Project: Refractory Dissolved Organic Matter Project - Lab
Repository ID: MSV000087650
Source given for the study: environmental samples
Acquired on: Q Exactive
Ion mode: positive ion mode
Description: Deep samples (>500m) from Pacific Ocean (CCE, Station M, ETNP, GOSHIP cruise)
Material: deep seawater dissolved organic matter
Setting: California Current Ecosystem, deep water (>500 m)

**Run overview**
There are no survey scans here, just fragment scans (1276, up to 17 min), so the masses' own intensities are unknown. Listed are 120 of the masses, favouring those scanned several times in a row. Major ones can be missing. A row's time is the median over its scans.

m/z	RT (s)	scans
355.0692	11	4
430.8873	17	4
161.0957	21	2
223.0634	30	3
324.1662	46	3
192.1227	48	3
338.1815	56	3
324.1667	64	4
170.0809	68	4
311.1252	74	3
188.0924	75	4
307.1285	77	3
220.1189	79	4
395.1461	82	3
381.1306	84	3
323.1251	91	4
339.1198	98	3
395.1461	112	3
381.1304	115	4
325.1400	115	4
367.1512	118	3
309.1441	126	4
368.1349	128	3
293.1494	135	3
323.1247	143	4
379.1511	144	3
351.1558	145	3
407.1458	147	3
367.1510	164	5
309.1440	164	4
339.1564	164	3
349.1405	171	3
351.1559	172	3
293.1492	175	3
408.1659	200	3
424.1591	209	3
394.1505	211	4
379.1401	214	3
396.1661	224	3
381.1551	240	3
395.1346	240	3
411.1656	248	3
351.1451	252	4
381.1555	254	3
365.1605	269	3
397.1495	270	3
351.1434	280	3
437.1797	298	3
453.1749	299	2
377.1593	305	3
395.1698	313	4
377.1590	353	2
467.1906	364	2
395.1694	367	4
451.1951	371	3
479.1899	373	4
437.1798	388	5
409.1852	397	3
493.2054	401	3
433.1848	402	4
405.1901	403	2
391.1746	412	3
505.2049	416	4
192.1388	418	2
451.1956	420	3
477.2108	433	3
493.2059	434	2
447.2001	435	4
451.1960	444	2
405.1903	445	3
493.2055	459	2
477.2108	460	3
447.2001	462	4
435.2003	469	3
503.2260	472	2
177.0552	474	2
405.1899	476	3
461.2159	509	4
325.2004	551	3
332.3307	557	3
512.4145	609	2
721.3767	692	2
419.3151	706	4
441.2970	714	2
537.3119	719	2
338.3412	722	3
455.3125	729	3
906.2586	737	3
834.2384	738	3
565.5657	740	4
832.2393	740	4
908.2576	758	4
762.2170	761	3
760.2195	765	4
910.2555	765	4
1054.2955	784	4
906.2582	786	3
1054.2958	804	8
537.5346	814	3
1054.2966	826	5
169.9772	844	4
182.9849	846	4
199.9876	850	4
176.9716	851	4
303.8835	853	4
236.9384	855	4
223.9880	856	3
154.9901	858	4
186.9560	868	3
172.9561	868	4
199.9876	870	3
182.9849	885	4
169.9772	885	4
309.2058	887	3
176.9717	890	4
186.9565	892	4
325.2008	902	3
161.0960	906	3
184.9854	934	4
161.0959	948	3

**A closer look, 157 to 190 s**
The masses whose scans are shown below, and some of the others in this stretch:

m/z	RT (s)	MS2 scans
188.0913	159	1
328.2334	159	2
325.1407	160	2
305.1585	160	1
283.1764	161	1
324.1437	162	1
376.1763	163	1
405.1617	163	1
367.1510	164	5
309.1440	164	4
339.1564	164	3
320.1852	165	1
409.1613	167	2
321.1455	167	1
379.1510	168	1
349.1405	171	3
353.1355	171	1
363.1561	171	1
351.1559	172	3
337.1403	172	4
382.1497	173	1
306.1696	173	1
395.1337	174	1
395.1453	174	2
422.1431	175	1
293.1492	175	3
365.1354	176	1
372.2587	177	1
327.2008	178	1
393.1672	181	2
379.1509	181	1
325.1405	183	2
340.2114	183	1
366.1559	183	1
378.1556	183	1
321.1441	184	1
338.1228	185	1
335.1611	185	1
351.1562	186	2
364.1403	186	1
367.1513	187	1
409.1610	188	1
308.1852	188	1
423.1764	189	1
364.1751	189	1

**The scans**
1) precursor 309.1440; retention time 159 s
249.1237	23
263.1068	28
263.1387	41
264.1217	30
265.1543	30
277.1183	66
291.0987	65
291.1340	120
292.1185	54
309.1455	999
Losses from the precursor: H2O to 291.1340, CH4O to 277.1183, CH3NO to 264.1217, CH2O2 to 263.1387.

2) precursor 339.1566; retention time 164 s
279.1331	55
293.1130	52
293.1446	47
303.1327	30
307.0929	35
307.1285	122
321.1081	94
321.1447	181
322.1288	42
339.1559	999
Losses from the precursor: NH3 to 322.1288, H2O to 321.1447, CH4O to 307.1285, C2H6O to 293.1130.

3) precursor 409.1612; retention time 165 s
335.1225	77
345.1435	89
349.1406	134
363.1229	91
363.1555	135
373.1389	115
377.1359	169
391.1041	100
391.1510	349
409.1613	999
Losses from the precursor: 2 H2O to 373.1389, CH2O2 to 363.1555, CH2O2 + H2O to 345.1435.

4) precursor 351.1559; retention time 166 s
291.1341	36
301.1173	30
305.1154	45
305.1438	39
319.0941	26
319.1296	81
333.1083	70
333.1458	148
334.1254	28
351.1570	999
Best ion formula, uncertain: C20H24NaO4+. This scan alone may not settle the call.

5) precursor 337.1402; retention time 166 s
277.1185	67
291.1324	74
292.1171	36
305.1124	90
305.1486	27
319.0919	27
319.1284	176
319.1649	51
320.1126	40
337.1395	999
Best ion formula, uncertain: C16H21N2O6+. (p = 0.81).
Annotated peaks: 291.1324 C15H19N2O4+ | 292.1171 C15H18NO5+ | 305.1124 C15H17N2O5+ | 319.1284 C16H19N2O5+ | 337.1395 precursor

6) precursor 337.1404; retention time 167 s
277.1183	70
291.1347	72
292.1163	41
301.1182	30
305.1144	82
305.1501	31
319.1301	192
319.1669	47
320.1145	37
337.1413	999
Losses from the precursor: H2O to 319.1301, CH4O to 305.1144, CH2O2 to 291.1347, C2H4O2 to 277.1183. Formula candidates: C14H26O7P+ 0.75; C19H22NaO4+ 0.22. If right, neutral C14H25O7P, [M+H]+. If C14H26O7P+: fragments: 319.1301 C14H24O6P+, 305.1144 C13H22O6P+, 301.1182 C14H22O5P+, 291.1347 C13H24O5P+, 277.1183 C12H22O5P+.

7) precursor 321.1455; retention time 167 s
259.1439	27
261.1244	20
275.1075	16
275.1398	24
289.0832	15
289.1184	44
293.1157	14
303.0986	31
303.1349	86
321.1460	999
Losses from the precursor: H2O to 303.1349, CH4O to 289.1184, CH2O2 to 275.1398, C2H4O2 to 261.1244.

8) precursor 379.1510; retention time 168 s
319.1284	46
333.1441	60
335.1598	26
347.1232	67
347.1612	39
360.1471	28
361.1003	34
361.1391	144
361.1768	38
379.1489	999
Likely formula C21H24O5 ([M+Na]+, ion C21H24NaO5+). This scan alone may not settle the call. (p = 0.73).
Annotated peaks: 319.1284 C19H20NaO3+ | 333.1441 C20H22NaO3+ | 335.1598 C20H24NaO3+ | 347.1232 C20H20NaO4+ | 361.1391 C21H22NaO4+ | 379.1489 precursor

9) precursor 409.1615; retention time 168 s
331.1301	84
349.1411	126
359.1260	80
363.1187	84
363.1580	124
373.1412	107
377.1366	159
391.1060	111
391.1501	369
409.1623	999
Losses from the precursor: H2O to 391.1501, C2H6O to 363.1187.

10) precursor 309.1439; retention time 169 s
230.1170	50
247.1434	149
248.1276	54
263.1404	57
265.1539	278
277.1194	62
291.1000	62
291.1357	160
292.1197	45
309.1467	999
Losses from the precursor: CO2 to 265.1539.

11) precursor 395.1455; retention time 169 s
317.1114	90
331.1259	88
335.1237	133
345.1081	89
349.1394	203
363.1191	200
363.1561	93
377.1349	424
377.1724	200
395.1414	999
Losses from the precursor: H2O to 377.1349, CH4O to 363.1191, CH2O2 to 349.1394, C2H4O2 to 335.1237.

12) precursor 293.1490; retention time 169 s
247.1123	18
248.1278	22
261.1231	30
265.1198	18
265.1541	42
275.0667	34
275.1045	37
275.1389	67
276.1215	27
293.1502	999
Losses from the precursor: NH3 to 276.1215, H2O to 275.1389, CO to 265.1541, CH4O to 261.1231.

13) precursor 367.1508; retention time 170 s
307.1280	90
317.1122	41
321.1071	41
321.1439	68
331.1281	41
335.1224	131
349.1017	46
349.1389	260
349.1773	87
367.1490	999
Best ion formula, uncertain: C20H24NaO5+. This scan alone may not settle the call.

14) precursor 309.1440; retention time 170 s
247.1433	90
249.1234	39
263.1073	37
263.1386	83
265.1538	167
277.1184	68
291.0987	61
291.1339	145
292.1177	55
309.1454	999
Losses from the precursor: H2O to 291.1339, CH4O to 277.1184, CO2 to 265.1538, CH2O2 to 263.1386.

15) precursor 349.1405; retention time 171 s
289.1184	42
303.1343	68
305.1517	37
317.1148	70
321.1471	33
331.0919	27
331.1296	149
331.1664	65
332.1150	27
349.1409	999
Best ion formula, uncertain: C20H22NaO4+. Another ion of the same compound would help confirm this.

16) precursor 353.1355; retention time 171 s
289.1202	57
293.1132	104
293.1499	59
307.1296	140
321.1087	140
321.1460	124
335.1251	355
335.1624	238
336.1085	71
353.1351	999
Losses from the precursor: H2O to 335.1251, CH4O to 321.1087, CH2O2 to 307.1296, C2H4O2 to 293.1132.

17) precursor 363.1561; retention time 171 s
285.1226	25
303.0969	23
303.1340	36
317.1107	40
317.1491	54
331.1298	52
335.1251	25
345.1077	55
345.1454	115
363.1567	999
Losses from the precursor: H2O to 345.1454, CH4O to 331.1298, CH2O2 to 317.1491, C2H4O2 to 303.1340.

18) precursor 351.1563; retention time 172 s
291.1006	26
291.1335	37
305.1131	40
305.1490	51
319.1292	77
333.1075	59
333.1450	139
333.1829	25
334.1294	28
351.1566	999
Ion formula C20H24NaO4+; adduct and structure open. This scan alone may not settle the call. (p = 0.91).
Annotated peaks: 291.1335 C18H20NaO2+ | 305.1131 C18H18NaO3+ | 305.1490 C19H22NaO2+ | 319.1292 C19H20NaO3+ | 333.1450 C20H22NaO3+ | 351.1566 precursor

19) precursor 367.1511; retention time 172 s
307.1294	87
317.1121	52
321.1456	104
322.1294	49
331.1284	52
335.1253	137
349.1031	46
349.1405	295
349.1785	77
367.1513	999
Best ion formula, uncertain: C20H24NaO5+. This scan alone may not settle the call. (p = 0.84).
Annotated peaks: 307.1294 C18H20NaO3+ | 321.1456 C19H22NaO3+ | 349.1405 C20H22NaO4+ | 367.1513 precursor

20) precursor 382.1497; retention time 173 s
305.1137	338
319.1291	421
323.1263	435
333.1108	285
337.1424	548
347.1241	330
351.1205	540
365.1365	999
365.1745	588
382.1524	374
Likely metal adduct ion. (p = 0.73)

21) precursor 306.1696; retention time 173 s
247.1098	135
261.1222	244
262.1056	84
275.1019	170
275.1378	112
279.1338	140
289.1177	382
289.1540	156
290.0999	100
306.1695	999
No confident match or formula.

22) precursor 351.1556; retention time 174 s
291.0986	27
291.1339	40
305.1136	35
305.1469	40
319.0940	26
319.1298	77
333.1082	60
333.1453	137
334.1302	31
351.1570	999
Best ion formula, uncertain: C20H24NaO4+. This scan alone may not settle the call. (p = 0.89).
Annotated peaks: 291.0986 C17H16NaO3+ | 291.1339 C18H20NaO2+ | 305.1136 C18H18NaO3+ | 319.1298 C19H20NaO3+ | 333.1453 C20H22NaO3+ | 351.1570 precursor

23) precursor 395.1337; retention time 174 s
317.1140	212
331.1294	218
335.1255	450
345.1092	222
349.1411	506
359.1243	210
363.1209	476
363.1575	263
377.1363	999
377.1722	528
Best ion formula, uncertain: C19H23O9+. The call may need more than this one scan.

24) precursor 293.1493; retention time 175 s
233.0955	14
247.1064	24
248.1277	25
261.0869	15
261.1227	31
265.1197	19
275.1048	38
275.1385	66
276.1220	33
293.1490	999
Likely formula C15H20N2O4 ([M+H]+, ion C15H21N2O4+). (p = 0.72).
Ranked candidates for C15H20N2O4 [M+H]+: Bripiodionen, CC(C)C1OC(=C2C(=O)C(CC(N)=O)N=C2O)C=CC1C: 0.11 | Epiderstatin, CC1CC(C)C(O)=NC1=CC(=O)CC1CC(=O)N=C(O)C1: 0.09 | not listed: 0.80
Annotated peaks: 247.1064 C13H15N2O3+ | 248.1277 C14H18NO3+ | 261.1227 C14H17N2O3+ | 275.1385 C15H19N2O3+ | 276.1220 C15H18NO4+ | 293.1490 precursor

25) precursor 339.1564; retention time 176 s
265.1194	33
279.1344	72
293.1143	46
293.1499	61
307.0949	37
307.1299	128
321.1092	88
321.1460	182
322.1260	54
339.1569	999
Losses from the precursor: H2O to 321.1460, CH4O to 307.1299, CH2O2 to 293.1499, C2H4O2 to 279.1344.

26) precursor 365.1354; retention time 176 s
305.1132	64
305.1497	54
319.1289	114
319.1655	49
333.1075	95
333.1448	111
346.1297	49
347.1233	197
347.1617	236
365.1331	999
Losses from the precursor: H2O to 347.1233, CH4O to 333.1075, CH2O2 to 319.1289, C2H4O2 to 305.1132.

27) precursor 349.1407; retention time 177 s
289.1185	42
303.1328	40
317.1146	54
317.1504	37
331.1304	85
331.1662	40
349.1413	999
Best ion formula, uncertain: C20H22NaO4+. Another ion of the same compound would help confirm this.

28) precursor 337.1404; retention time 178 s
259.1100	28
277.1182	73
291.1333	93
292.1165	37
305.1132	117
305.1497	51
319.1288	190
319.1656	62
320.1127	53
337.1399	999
Best ion formula, uncertain: C16H21N2O6+.

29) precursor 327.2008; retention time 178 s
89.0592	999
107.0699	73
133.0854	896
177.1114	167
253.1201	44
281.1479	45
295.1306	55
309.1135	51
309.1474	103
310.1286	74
Formula candidates: C14H31O8+ 0.51. If right, neutral C14H30O8, [M+H]+. If C14H31O8+: fragments: 177.1114 C8H17O4+, 133.0854 C6H13O3+, 107.0699 C4H11O3+, 89.0592 C4H9O2+.

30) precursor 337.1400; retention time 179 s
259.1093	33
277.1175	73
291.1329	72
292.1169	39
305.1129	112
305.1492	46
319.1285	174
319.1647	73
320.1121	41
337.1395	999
Best ion formula, uncertain: C16H21N2O6+. (p = 0.81).
Annotated peaks: 277.1175 C14H17N2O4+ | 291.1329 C15H19N2O4+ | 292.1169 C15H18NO5+ | 305.1129 C15H17N2O5+ | 319.1285 C16H19N2O5+ | 320.1121 C16H18NO6+ | 337.1395 precursor

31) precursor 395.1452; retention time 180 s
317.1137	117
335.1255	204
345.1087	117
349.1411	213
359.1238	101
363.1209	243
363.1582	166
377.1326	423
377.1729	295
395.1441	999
Best ion formula, uncertain: C21H24NaO6+. This scan alone may not settle the call.

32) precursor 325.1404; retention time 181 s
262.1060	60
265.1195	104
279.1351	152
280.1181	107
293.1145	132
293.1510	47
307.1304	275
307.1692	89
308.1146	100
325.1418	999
Losses from the precursor: CH4O to 293.1145, CH3NO to 280.1181, CH2O2 to 279.1351, C2H4O2 to 265.1195.

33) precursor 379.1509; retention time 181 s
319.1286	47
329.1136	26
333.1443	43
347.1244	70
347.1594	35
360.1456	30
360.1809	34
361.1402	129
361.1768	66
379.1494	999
Likely formula C21H24O5 ([M+Na]+, ion C21H24NaO5+). (p = 0.77).
Annotated peaks: 319.1286 C19H20NaO3+ | 333.1443 C20H22NaO3+ | 347.1244 C20H20NaO4+ | 361.1402 C21H22NaO4+ | 379.1494 precursor

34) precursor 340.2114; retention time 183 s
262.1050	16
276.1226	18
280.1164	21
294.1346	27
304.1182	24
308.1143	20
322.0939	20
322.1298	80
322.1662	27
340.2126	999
Likely calcium adduct ion: CaC12H34N3O5+. (p = 0.52)

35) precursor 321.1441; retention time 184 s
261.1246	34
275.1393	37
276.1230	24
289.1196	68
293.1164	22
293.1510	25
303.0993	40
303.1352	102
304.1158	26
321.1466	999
Losses from the precursor: NH3 to 304.1158, CH3NO to 276.1230.

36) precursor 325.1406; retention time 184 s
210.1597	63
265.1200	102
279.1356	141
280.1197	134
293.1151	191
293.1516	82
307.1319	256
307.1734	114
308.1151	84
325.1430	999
Losses from the precursor: CH3NO to 280.1197, CH2O2 to 279.1356, C2H4O2 to 265.1200.

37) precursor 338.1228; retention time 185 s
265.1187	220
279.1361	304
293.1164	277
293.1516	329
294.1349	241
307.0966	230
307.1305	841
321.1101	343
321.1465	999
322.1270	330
Best ion formula, uncertain: C16H20NO7+. Another ion of the same compound would help confirm this.

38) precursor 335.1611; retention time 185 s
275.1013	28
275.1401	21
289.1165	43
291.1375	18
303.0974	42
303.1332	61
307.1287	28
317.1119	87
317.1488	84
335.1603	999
Losses from the precursor: H2O to 317.1488, C2H4 to 307.1287, CH4O to 303.1332, C2H4O2 to 275.1401.

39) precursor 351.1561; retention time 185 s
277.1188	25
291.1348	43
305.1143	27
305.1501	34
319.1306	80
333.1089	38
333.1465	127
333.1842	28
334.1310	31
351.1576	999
Losses from the precursor: CH2O2 to 305.1501, C2H6O to 305.1143, C2H4O2 to 291.1348.

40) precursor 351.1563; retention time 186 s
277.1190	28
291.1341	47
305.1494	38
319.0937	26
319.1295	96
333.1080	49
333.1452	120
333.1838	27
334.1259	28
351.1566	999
Likely metal adduct ion. (p = 0.54)

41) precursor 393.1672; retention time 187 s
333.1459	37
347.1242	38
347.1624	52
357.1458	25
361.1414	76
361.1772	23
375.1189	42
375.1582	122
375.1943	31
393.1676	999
Best ion formula, uncertain: C22H26NaO5+. This scan alone may not settle the call.

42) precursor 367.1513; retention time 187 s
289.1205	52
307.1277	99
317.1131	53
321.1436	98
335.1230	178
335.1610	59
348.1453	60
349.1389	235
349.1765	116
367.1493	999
Best ion formula, uncertain: C20H24NaO5+. This scan alone may not settle the call.

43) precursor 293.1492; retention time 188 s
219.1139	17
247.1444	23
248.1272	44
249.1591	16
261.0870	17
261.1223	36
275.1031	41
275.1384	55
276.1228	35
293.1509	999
Losses from the precursor: NH3 to 276.1228, H2O to 275.1384, CH4O to 261.1223, CH3NO to 248.1272.

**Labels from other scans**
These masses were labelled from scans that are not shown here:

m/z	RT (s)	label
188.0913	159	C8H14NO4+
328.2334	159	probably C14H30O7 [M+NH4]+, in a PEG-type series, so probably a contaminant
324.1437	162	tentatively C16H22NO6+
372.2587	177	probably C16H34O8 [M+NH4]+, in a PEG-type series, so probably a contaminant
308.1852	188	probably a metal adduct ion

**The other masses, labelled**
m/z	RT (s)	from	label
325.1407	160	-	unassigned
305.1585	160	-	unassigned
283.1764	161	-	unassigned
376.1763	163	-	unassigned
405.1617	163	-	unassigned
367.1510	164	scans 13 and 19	tentatively C20H24NaO5+
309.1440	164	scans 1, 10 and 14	unassigned
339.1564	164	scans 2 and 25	unassigned
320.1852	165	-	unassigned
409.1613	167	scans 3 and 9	unassigned
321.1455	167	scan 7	unassigned
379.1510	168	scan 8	probably C21H24O5 [M+Na]+
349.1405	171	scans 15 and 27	tentatively C20H22NaO4+
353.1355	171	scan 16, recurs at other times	unassigned (perhaps background, or a peak's tail)
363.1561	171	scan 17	unassigned
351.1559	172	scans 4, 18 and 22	tentatively C20H24NaO4+
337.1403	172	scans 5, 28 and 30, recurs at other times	tentatively C16H21N2O6+ (perhaps background, or a peak's tail)
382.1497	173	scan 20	probably a metal adduct ion
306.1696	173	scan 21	unassigned
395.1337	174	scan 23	tentatively C19H23O9+
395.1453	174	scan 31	tentatively C21H24NaO6+
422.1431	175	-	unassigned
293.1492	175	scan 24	probably C15H20N2O4 [M+H]+
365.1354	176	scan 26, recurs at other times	unassigned (perhaps background, or a peak's tail)
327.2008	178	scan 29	unassigned
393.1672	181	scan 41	tentatively C22H26NaO5+
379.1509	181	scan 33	probably C21H24O5 [M+Na]+
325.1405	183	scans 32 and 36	unassigned
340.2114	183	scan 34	probably a calcium adduct ion
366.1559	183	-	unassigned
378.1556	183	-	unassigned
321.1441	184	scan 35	unassigned
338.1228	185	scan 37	tentatively C16H20NO7+
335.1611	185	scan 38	unassigned
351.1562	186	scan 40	probably a metal adduct ion
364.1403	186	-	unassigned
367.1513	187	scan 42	tentatively C20H24NaO5+
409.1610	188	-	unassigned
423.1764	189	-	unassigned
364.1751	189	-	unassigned